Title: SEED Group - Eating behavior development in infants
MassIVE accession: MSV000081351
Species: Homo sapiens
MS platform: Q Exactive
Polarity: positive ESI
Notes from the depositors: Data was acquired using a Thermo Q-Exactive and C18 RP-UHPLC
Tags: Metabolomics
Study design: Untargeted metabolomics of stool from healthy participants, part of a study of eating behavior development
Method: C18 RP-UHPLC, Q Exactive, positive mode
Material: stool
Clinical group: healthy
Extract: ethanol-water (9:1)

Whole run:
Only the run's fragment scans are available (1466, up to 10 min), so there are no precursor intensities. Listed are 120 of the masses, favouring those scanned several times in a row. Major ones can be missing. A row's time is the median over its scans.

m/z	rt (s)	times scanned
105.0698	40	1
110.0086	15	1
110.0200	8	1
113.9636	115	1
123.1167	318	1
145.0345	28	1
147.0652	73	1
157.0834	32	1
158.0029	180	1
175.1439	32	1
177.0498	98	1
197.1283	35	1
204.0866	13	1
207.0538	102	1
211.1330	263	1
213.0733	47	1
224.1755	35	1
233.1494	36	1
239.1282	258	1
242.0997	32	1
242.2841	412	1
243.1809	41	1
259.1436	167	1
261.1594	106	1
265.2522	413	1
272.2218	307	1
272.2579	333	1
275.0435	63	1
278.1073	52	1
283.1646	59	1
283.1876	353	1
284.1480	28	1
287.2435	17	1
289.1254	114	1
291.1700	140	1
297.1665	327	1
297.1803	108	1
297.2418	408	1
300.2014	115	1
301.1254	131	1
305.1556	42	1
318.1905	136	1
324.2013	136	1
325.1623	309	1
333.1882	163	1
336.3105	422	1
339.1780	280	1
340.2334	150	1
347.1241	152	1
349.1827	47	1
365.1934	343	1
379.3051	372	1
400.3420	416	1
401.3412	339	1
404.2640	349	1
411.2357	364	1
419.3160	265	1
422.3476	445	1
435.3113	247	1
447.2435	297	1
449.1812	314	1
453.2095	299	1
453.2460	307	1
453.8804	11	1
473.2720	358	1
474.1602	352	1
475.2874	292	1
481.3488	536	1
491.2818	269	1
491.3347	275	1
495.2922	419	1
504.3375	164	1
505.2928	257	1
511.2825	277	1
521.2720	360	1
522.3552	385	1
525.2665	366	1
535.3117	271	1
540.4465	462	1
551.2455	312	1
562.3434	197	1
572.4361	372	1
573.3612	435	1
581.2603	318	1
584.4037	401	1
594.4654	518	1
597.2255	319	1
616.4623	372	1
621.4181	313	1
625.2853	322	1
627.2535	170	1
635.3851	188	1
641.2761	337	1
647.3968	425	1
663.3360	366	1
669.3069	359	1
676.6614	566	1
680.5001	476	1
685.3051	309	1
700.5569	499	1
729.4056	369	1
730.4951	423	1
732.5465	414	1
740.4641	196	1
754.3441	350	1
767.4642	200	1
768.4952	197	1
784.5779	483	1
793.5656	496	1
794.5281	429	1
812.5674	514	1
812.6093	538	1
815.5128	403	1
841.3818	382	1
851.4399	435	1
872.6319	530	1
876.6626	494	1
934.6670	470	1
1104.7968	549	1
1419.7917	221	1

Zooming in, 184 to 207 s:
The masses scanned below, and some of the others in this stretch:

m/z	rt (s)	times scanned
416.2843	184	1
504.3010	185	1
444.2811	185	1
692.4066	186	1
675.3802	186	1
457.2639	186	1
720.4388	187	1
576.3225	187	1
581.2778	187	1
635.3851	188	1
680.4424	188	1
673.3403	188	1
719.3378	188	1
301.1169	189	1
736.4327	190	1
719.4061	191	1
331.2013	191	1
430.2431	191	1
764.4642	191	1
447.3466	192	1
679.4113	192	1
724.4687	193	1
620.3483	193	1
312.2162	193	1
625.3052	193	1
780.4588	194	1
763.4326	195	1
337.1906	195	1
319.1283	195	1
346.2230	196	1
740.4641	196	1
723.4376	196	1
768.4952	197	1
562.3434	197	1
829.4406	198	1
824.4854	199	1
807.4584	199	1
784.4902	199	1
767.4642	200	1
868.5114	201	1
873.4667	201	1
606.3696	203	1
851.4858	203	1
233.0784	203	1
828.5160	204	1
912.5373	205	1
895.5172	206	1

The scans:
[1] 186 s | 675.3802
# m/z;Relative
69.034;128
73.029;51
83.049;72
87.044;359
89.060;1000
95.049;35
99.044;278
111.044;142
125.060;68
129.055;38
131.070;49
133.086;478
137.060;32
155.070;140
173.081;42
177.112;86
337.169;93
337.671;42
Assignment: Tentative composition C30H59O16+.
Assigned peaks: 69.034 C4H5O+; 73.029 C3H5O2+; 83.049 C5H7O+; 87.044 C4H7O2+; 89.060 C4H9O2+; 99.044 C5H7O2+; 111.044 C6H7O2+; 125.060 C7H9O2+; 131.070 C6H11O3+; 155.070 C8H11O3+; 173.081 C8H13O4+; 177.112 C8H17O4+

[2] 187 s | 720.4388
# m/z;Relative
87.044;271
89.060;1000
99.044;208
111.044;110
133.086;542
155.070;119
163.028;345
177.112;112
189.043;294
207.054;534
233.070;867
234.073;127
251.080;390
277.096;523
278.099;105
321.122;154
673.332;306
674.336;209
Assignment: By mass alone: 155.070 C8H11O3+, 111.044 C6H7O2+, 99.044 C5H7O2+, 89.060 C4H9O2+, 87.044 C4H7O2+.

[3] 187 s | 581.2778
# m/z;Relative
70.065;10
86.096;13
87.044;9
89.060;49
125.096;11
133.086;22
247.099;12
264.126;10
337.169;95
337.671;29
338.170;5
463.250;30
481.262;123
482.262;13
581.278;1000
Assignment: By mass alone: 125.096 C8H13O+, 89.060 C4H9O2+, 87.044 C4H7O2+, 86.096 C5H12N+, 70.065 C4H8N+.

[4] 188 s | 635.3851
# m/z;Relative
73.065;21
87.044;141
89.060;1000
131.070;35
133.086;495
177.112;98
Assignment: [M+H]+ of C28H58O15, probably HO-PEG14-OH, OCCOCCOCCOCCOCCOCCOCCOCCOCCOCCOCCOCCOCCOCCO.
Ranked candidates for C28H58O15 [M+H]+: HO-PEG14-OH, OCCOCCOCCOCCOCCOCCOCCOCCOCCOCCOCCOCCOCCOCCO 83%; other 17%
Assigned peaks: 87.044 C4H7O2+; 89.060 C4H9O2+; 177.112 C8H17O4+

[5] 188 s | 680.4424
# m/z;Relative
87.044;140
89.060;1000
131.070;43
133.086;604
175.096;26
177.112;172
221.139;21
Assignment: Likely formula C30H62O15 ([M+NH4]+, ion C30H66NO15+).
Ranked candidates for C30H62O15 [M+NH4]+: CCOCCOCCOCCOCCOCCOCCOCCOCCOCCOCCOCCOCCOCCOCCO 43%; OCCOCCOCCOCCOCCOCCOCCCCOCCOCCOCCOCCOCCOCCOCCO 17%; other 40%
Assigned peaks: 87.044 C4H7O2+; 89.060 C4H9O2+; 131.070 C6H11O3+; 177.112 C8H17O4+

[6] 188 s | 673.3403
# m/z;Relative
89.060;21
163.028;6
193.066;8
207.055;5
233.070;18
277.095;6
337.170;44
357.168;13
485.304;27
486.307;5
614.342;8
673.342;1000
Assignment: Comes out with scan 4, and the two masses fit one molecule, C28H58O15, as [M+H]+ there and [M+K]+ here. The ion is then C28H58KO15+.

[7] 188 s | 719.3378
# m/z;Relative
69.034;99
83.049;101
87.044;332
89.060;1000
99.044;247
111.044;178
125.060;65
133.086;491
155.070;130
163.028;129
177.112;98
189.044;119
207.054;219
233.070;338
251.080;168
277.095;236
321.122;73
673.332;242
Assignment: Precursor loses CH2O2 to 673.332. By mass alone: 155.070 C8H11O3+, 125.060 C7H9O2+, 111.044 C6H7O2+, 99.044 C5H7O2+, 89.060 C4H9O2+, 87.044 C4H7O2+, 83.049 C5H7O+, 69.034 C4H5O+.

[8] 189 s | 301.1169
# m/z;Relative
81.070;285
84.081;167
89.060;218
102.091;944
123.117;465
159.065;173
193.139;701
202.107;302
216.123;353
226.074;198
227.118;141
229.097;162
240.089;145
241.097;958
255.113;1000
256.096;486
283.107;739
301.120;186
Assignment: Likely formula C16H16N2O4 ([M+H]+, ion C16H17N2O4+).
Assigned peaks: 81.070 C6H9+; 84.081 C5H10N+; 159.065 C7H11O4+; 226.074 C13H10N2O2+•; 227.118 C14H15N2O+ (C2H2O3 lost); 229.097 C13H13N2O2+ (C3H4O2 lost); 240.089 C14H12N2O2+•; 241.097 C14H13N2O2+ (C2H4O2 lost); 255.113 C15H15N2O2+ (CH2O2 lost); 256.096 C15H14NO3+ (CH3NO lost); 283.107 C16H15N2O3+ (H2O lost); 301.120 C16H17N2O4+ (precursor)

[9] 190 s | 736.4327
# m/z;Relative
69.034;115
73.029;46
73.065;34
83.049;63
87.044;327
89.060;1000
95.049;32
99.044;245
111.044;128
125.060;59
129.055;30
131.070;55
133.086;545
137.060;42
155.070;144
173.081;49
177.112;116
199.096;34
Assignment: Likely formula C32H62O17 ([M+NH4]+, ion C32H66NO17+).
Ranked candidates for C32H62O17 [M+NH4]+: OCCOCCOCCOCCOCCOCCOCCOC1COC2C(OCCOCCOCCOCCOCCOCCO)COC12 (in silico) 12%; other 88%
Assigned peaks: 69.034 C4H5O+; 73.029 C3H5O2+; 83.049 C5H7O+; 87.044 C4H7O2+; 89.060 C4H9O2+; 99.044 C5H7O2+; 111.044 C6H7O2+; 125.060 C7H9O2+; 131.070 C6H11O3+; 137.060 C8H9O2+; 155.070 C8H11O3+; 173.081 C8H13O4+; 177.112 C8H17O4+

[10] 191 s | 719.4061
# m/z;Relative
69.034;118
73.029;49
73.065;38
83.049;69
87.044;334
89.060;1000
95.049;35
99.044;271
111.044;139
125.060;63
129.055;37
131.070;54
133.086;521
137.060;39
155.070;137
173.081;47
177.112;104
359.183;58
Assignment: Appears at about the same time as scan 9, and together they fit one molecule, C32H62O17, as [M+NH4]+ there and [M+H]+ here. The ion is then C32H63O17+.
Assigned peaks: 69.034 C4H5O+; 73.029 C3H5O2+; 83.049 C5H7O+; 87.044 C4H7O2+; 89.060 C4H9O2+; 99.044 C5H7O2+; 111.044 C6H7O2+; 125.060 C7H9O2+; 131.070 C6H11O3+; 155.070 C8H11O3+; 173.081 C8H13O4+; 177.112 C8H17O4+

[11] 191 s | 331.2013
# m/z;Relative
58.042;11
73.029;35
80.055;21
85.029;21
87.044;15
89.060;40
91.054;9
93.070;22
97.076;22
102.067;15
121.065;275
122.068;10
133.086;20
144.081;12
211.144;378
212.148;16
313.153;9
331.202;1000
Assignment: Tentative composition C19H27N2O3+.
Assigned peaks: 73.029 C3H5O2+; 85.029 C4H5O2+; 87.044 C4H7O2+; 93.070 C7H9+; 97.076 C5H9N2+; 121.065 C8H9O+; 211.144 C11H19N2O2+; 331.202 C19H27N2O3+ (precursor)

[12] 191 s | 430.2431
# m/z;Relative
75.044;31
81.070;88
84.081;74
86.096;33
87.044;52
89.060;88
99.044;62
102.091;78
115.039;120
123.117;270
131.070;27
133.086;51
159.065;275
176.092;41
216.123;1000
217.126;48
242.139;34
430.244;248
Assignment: [M+H]+ of C21H35NO8, probably COC(=O)CCC(=O)OCCN1C(C)(C)CC(OC(=O)CCC(=O)OC)CC1(C)C. Likely class: Carboxylic acids and derivatives.
Ranked candidates for C21H35NO8 [M+H]+: COC(=O)CCC(=O)OCCN1C(C)(C)CC(OC(=O)CCC(=O)OC)CC1(C)C 77%; other 23%
Assigned peaks: 81.070 C6H9+; 84.081 C5H10N+ tetrahydropyridinium (piperidine type); 87.044 C4H7O2+; 89.060 C4H9O2+; 99.044 C5H7O2+; 102.091 C5H12NO+; 115.039 C5H7O3+; 123.117 C9H15+; 159.065 C7H11O4+; 176.092 C7H14NO4+; 216.123 C10H18NO4+; 430.244 C21H36NO8+ (precursor)

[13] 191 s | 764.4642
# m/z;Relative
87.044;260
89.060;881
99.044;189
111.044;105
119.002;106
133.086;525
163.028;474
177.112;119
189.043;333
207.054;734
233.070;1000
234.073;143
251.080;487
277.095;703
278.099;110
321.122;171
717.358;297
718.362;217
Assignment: Tentative composition C34H70NO17+. Another ion of the same compound would help confirm this.
Assigned peaks: 87.044 C4H7O2+; 89.060 C4H9O2+; 99.044 C5H7O2+; 111.044 C6H7O2+; 177.112 C8H17O4+; 251.080 C12H13NO5+•; 277.095 C14H15NO5+•; 321.122 C16H19NO6+•

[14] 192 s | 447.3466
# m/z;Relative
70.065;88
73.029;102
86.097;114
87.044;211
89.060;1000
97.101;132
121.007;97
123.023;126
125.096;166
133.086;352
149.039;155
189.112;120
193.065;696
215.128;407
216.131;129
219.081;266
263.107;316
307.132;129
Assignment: By mass alone: 125.096 C8H13O+, 97.101 C7H13+, 89.060 C4H9O2+, 87.044 C4H7O2+, 86.097 C5H12N+, 73.029 C3H5O2+, 70.065 C4H8N+.

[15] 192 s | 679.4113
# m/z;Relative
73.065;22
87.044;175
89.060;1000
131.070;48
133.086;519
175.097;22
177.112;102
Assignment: [M+H]+ of C30H62O16, probably HO-PEG15-OH, OCCOCCOCCOCCOCCOCCOCCOCCOCCOCCOCCOCCOCCOCCOCCO.
Ranked candidates for C30H62O16 [M+H]+: HO-PEG15-OH, OCCOCCOCCOCCOCCOCCOCCOCCOCCOCCOCCOCCOCCOCCOCCO 86%; other 14%
Assigned peaks: 87.044 C4H7O2+; 89.060 C4H9O2+; 131.070 C6H11O3+; 177.112 C8H17O4+

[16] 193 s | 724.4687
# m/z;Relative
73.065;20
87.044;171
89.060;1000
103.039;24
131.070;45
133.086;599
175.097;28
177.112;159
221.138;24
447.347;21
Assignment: Tentative composition C32H70NO16+.
Ranked candidates for C32H66O16 [M+NH4]+: OCCOCCOCCOCCOCCOCCOCCOCCCCOCCOCCOCCOCCOCCOCCOCCO (in silico) 11%; CCOCCOCCOCCOCCOCCOCCOCCOCCOCCOCCOCCOCCOCCOCCOCCO 4%; other 85%
Assigned peaks: 87.044 C4H7O2+; 89.060 C4H9O2+; 131.070 C6H11O3+; 177.112 C8H17O4+

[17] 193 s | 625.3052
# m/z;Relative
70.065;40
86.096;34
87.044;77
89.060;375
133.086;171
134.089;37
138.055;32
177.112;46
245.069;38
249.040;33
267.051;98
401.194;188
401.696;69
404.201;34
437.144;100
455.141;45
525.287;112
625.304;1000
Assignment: By mass alone: 89.060 C4H9O2+, 87.044 C4H7O2+, 86.096 C5H12N+, 70.065 C4H8N+.

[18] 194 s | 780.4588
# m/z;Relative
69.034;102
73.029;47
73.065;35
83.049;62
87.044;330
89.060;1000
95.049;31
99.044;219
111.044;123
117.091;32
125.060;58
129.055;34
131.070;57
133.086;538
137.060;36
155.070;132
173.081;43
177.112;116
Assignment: By mass alone: 155.070 C8H11O3+, 131.070 C6H11O3+, 125.060 C7H9O2+, 111.044 C6H7O2+, 99.044 C5H7O2+, 89.060 C4H9O2+, 87.044 C4H7O2+, 83.049 C5H7O+, 69.034 C4H5O+.

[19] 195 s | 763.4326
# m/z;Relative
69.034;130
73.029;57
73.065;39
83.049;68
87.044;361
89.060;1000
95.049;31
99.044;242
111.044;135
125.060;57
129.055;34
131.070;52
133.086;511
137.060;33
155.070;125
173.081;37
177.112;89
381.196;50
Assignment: By mass alone: 155.070 C8H11O3+, 131.070 C6H11O3+, 125.060 C7H9O2+, 111.044 C6H7O2+, 99.044 C5H7O2+, 89.060 C4H9O2+, 87.044 C4H7O2+, 83.049 C5H7O+, 73.029 C3H5O2+, 69.034 C4H5O+.

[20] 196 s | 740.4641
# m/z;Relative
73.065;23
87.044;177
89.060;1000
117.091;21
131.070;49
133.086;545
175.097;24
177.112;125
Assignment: [M+NH4]+ of C32H66O17, probably HO-PEG16-OH, OCCOCCOCCOCCOCCOCCOCCOCCOCCOCCOCCOCCOCCOCCOCCOCCO.
Ranked candidates for C32H66O17 [M+NH4]+: HO-PEG16-OH, OCCOCCOCCOCCOCCOCCOCCOCCOCCOCCOCCOCCOCCOCCOCCOCCO 84%; other 16%
Assigned peaks: 87.044 C4H7O2+; 89.060 C4H9O2+; 131.070 C6H11O3+; 177.112 C8H17O4+

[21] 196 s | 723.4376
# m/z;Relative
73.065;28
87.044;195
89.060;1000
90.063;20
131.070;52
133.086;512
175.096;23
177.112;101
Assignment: Appears at about the same time as scan 20, and together they fit one molecule, C32H66O17, as [M+NH4]+ there and [M+H]+ here. C32H66O17, seen as [M+H]+; assigned to HO-PEG16-OH, OCCOCCOCCOCCOCCOCCOCCOCCOCCOCCOCCOCCOCCOCCOCCOCCO. Likely class: Organooxygen compounds.
Ranked candidates for C32H66O17 [M+H]+: HO-PEG16-OH, OCCOCCOCCOCCOCCOCCOCCOCCOCCOCCOCCOCCOCCOCCOCCOCCO 95%; other 5%
Assigned peaks: 87.044 C4H7O2+; 89.060 C4H9O2+; 131.070 C6H11O3+; 177.112 C8H17O4+

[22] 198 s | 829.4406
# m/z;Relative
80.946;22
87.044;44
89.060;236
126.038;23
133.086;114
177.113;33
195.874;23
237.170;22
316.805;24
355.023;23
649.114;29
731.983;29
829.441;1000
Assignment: By mass alone: 89.060 C4H9O2+, 87.044 C4H7O2+.

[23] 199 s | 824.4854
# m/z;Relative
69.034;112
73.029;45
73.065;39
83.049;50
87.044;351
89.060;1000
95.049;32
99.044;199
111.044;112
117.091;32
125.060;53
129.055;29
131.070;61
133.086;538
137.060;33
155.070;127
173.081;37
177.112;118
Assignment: Tentative composition C36H74NO19+.
Ranked candidates for C36H70O19 [M+NH4]+: OCCOCCOCCOCCOCCOCCOCCOCCOC1COC2C(OCCOCCOCCOCCOCCOCCOCCO)COC12 (in silico) 9%; OCCOCCOCCOCCOCCOCCOCCOCCOCCOC1COC2C(OCCOCCOCCOCCOCCOCCO)COC12 (in silico) 3%; other 88%
Assigned peaks: 69.034 C4H5O+; 73.029 C3H5O2+; 83.049 C5H7O+; 87.044 C4H7O2+; 89.060 C4H9O2+; 99.044 C5H7O2+; 111.044 C6H7O2+; 125.060 C7H9O2+; 131.070 C6H11O3+; 155.070 C8H11O3+; 177.112 C8H17O4+

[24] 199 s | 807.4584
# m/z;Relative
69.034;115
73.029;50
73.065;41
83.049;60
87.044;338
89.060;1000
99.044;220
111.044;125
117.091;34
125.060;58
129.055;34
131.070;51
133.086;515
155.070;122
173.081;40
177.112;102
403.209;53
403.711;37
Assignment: By mass alone: 155.070 C8H11O3+, 131.070 C6H11O3+, 125.060 C7H9O2+, 111.044 C6H7O2+, 99.044 C5H7O2+, 89.060 C4H9O2+, 87.044 C4H7O2+, 83.049 C5H7O+, 69.034 C4H5O+.

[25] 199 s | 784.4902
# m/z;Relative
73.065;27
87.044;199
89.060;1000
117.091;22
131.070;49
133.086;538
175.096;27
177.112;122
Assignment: [M+NH4]+ of C34H70O18, probably HO-PEG17-OH, OCCOCCOCCOCCOCCOCCOCCOCCOCCOCCOCCOCCOCCOCCOCCOCCOCCO.
Ranked candidates for C34H70O18 [M+NH4]+: HO-PEG17-OH, OCCOCCOCCOCCOCCOCCOCCOCCOCCOCCOCCOCCOCCOCCOCCOCCOCCO 87%; other 13%
Assigned peaks: 87.044 C4H7O2+; 89.060 C4H9O2+; 131.070 C6H11O3+; 177.112 C8H17O4+

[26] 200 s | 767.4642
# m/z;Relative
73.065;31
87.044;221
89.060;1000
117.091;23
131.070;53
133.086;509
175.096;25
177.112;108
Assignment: Elutes with scan 25, and together they fit one molecule, C34H70O18, as [M+NH4]+ there and [M+H]+ here. [M+H]+ of C34H70O18, probably HO-PEG17-OH, OCCOCCOCCOCCOCCOCCOCCOCCOCCOCCOCCOCCOCCOCCOCCOCCOCCO.
Ranked candidates for C34H70O18 [M+H]+: HO-PEG17-OH, OCCOCCOCCOCCOCCOCCOCCOCCOCCOCCOCCOCCOCCOCCOCCOCCOCCO 80%; other 20%
Assigned peaks: 87.044 C4H7O2+; 89.060 C4H9O2+; 131.070 C6H11O3+; 177.112 C8H17O4+

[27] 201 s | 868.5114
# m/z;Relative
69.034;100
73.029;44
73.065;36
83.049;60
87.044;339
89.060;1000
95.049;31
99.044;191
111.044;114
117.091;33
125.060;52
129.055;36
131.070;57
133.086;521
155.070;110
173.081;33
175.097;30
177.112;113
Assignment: By mass alone: 155.070 C8H11O3+, 131.070 C6H11O3+, 125.060 C7H9O2+, 111.044 C6H7O2+, 99.044 C5H7O2+, 89.060 C4H9O2+, 87.044 C4H7O2+, 83.049 C5H7O+, 69.034 C4H5O+.

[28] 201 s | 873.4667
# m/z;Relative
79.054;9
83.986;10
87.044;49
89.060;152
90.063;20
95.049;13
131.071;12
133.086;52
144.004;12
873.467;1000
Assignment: By mass alone: 89.060 C4H9O2+, 87.044 C4H7O2+, 79.054 C6H7+.

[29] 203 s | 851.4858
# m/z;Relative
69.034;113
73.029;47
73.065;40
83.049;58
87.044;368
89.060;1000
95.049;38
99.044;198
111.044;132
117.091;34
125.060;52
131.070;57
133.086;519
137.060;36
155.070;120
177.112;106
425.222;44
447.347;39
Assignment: Tentatively Nonaethylene glycol, OCCOCCOCCOCCOCCOCCOCCOCCOCCO (C18H38O10, [2M+Na]+). Another ion of the same compound would help confirm this.
Assigned peaks: 69.034 C4H5O+; 73.029 C3H5O2+; 73.065 C4H9O+; 83.049 C5H7O+; 87.044 C4H7O2+; 89.060 C4H9O2+; 99.044 C5H7O2+; 111.044 C6H7O2+; 125.060 C7H9O2+; 131.070 C6H11O3+; 155.070 C8H11O3+; 177.112 C8H17O4+

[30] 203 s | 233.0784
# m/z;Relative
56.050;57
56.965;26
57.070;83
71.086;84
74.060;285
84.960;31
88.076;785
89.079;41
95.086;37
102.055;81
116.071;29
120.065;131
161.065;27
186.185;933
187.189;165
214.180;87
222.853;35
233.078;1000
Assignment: Tentative composition C11H14NaO4+. A better scan would help confirm this.

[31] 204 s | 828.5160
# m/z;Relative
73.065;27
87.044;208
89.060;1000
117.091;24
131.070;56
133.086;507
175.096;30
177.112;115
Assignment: [M+NH4]+ of C36H74O19, probably OCCOCCOCCOCCOCCOCCOCCOCCOCCOCCOCCOCCOCCOCCOCCOCCOCCOCCO.
Ranked candidates for C36H74O19 [M+NH4]+: OCCOCCOCCOCCOCCOCCOCCOCCOCCOCCOCCOCCOCCOCCOCCOCCOCCOCCO 70%; other 30%
Assigned peaks: 87.044 C4H7O2+; 89.060 C4H9O2+; 131.070 C6H11O3+; 177.112 C8H17O4+

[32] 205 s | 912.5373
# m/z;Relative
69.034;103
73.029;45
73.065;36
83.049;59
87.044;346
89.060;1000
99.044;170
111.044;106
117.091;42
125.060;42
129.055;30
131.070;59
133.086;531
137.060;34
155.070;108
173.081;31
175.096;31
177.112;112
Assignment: By mass alone: 155.070 C8H11O3+, 131.070 C6H11O3+, 111.044 C6H7O2+, 99.044 C5H7O2+, 89.060 C4H9O2+, 87.044 C4H7O2+, 83.049 C5H7O+, 69.034 C4H5O+.

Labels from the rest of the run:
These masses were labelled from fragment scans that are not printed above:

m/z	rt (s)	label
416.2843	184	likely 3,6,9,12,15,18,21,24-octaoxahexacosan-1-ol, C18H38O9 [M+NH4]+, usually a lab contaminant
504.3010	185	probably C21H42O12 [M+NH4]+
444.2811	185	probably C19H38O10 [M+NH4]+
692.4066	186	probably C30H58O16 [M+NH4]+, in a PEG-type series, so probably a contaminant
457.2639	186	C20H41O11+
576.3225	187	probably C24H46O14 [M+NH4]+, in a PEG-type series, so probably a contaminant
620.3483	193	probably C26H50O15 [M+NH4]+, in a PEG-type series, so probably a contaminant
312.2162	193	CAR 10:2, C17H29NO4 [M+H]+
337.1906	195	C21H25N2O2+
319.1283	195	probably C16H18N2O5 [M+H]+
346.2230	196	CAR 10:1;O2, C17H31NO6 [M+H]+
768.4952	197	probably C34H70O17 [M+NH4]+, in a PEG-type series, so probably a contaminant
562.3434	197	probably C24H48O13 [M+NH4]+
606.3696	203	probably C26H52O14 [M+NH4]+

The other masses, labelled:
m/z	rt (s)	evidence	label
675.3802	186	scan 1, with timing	probably [M+H]+ of the molecule that gives 692.4066 (C30H58O16), in a PEG-type series, so probably a contaminant
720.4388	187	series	probably a PEG-type polymer or detergent, in a series with steps of C2H4O
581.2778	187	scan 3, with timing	probably [M+Na]+ of the molecule that gives 576.3225 (C24H46O14), in a PEG-type series, so probably a contaminant
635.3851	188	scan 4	likely HO-PEG14-OH, C28H58O15 [M+H]+, usually a lab contaminant
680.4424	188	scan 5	probably C30H62O15 [M+NH4]+, in a PEG-type series, so probably a contaminant
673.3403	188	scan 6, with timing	probably [M+K]+ of the molecule that gives 635.3851 (likely HO-PEG14-OH), usually a lab contaminant
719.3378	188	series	probably a PEG-type polymer or detergent, in a series with steps of C2H4O
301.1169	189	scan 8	probably C16H16N2O4 [M+H]+
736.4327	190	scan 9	probably C32H62O17 [M+NH4]+, in a PEG-type series, so probably a contaminant
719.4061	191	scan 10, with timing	probably [M+H]+ of the molecule that gives 736.4327 (C32H62O17), in a PEG-type series, so probably a contaminant
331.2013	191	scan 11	tentatively C19H27N2O3+
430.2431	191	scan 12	likely COC(=O)CCC(=O)OCCN1C(C)(C)CC(OC(=O)CCC(=O)OC)CC1(C)C, C21H35NO8 [M+H]+, usually a lab contaminant
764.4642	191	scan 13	tentatively C34H70NO17+, in a PEG-type series, so probably a contaminant
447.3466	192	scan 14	no label
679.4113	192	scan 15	likely HO-PEG15-OH, C30H62O16 [M+H]+, usually a lab contaminant
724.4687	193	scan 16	tentatively C32H70NO16+, in a PEG-type series, so probably a contaminant
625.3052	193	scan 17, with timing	probably [M+Na]+ of the molecule that gives 620.3483 (C26H50O15), in a PEG-type series, so probably a contaminant
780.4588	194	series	probably a PEG-type polymer or detergent, in a series with steps of C2H4O
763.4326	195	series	probably a PEG-type polymer or detergent, in a series with steps of C2H4O
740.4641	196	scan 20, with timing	probably [M+NH4]+ of the molecule that gives 723.4376 (HO-PEG16-OH), usually a lab contaminant
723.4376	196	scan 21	HO-PEG16-OH, C32H66O17 [M+H]+, usually a lab contaminant
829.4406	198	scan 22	no label
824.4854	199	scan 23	tentatively C36H74NO19+, in a PEG-type series, so probably a contaminant
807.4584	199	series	probably a PEG-type polymer or detergent, in a series with steps of C2H4O
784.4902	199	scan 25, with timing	probably [M+NH4]+ of the molecule that gives 767.4642 (likely HO-PEG17-OH), usually a lab contaminant
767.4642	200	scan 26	likely HO-PEG17-OH, C34H70O18 [M+H]+, usually a lab contaminant
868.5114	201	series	probably a PEG-type polymer or detergent, in a series with steps of C2H4O
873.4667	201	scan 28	no label
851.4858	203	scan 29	tentatively Nonaethylene glycol, C18H38O10 [2M+Na]+, usually a lab contaminant
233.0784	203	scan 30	tentatively C11H14NaO4+
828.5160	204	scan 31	likely OCCOCCOCCOCCOCCOCCOCCOCCOCCOCCOCCOCCOCCOCCOCCOCCOCCOCCO, C36H74O19 [M+NH4]+, usually a lab contaminant
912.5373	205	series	probably a PEG-type polymer or detergent, in a series with steps of C2H4O
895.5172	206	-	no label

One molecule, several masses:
- At 186 s, 2 masses probably come from one molecule, C30H58O16, in a PEG-type series, so probably a contaminant: 692.4066 [M+NH4]+ and 675.3802 [M+H]+.
- At 187 s, 2 masses probably come from one molecule, C24H46O14, in a PEG-type series, so probably a contaminant: 576.3225 [M+NH4]+ and 581.2778 [M+Na]+.
- At 188 s, 2 masses probably come from one molecule, likely HO-PEG14-OH (C28H58O15), usually a lab contaminant: 635.3851 [M+H]+ and 673.3403 [M+K]+.
- At 190 s, 2 masses probably come from one molecule, C32H62O17, in a PEG-type series, so probably a contaminant: 736.4327 [M+NH4]+ and 719.4061 [M+H]+.
- At 193 s, 2 masses probably come from one molecule, C26H50O15, in a PEG-type series, so probably a contaminant: 620.3483 [M+NH4]+ and 625.3052 [M+Na]+.
- At 196 s, 2 masses probably come from one molecule, HO-PEG16-OH (C32H66O17), usually a lab contaminant: 723.4376 [M+H]+ and 740.4641 [M+NH4]+.
- At 200 s, 2 masses probably come from one molecule, likely HO-PEG17-OH (C34H70O18), usually a lab contaminant: 767.4642 [M+H]+ and 784.4902 [M+NH4]+.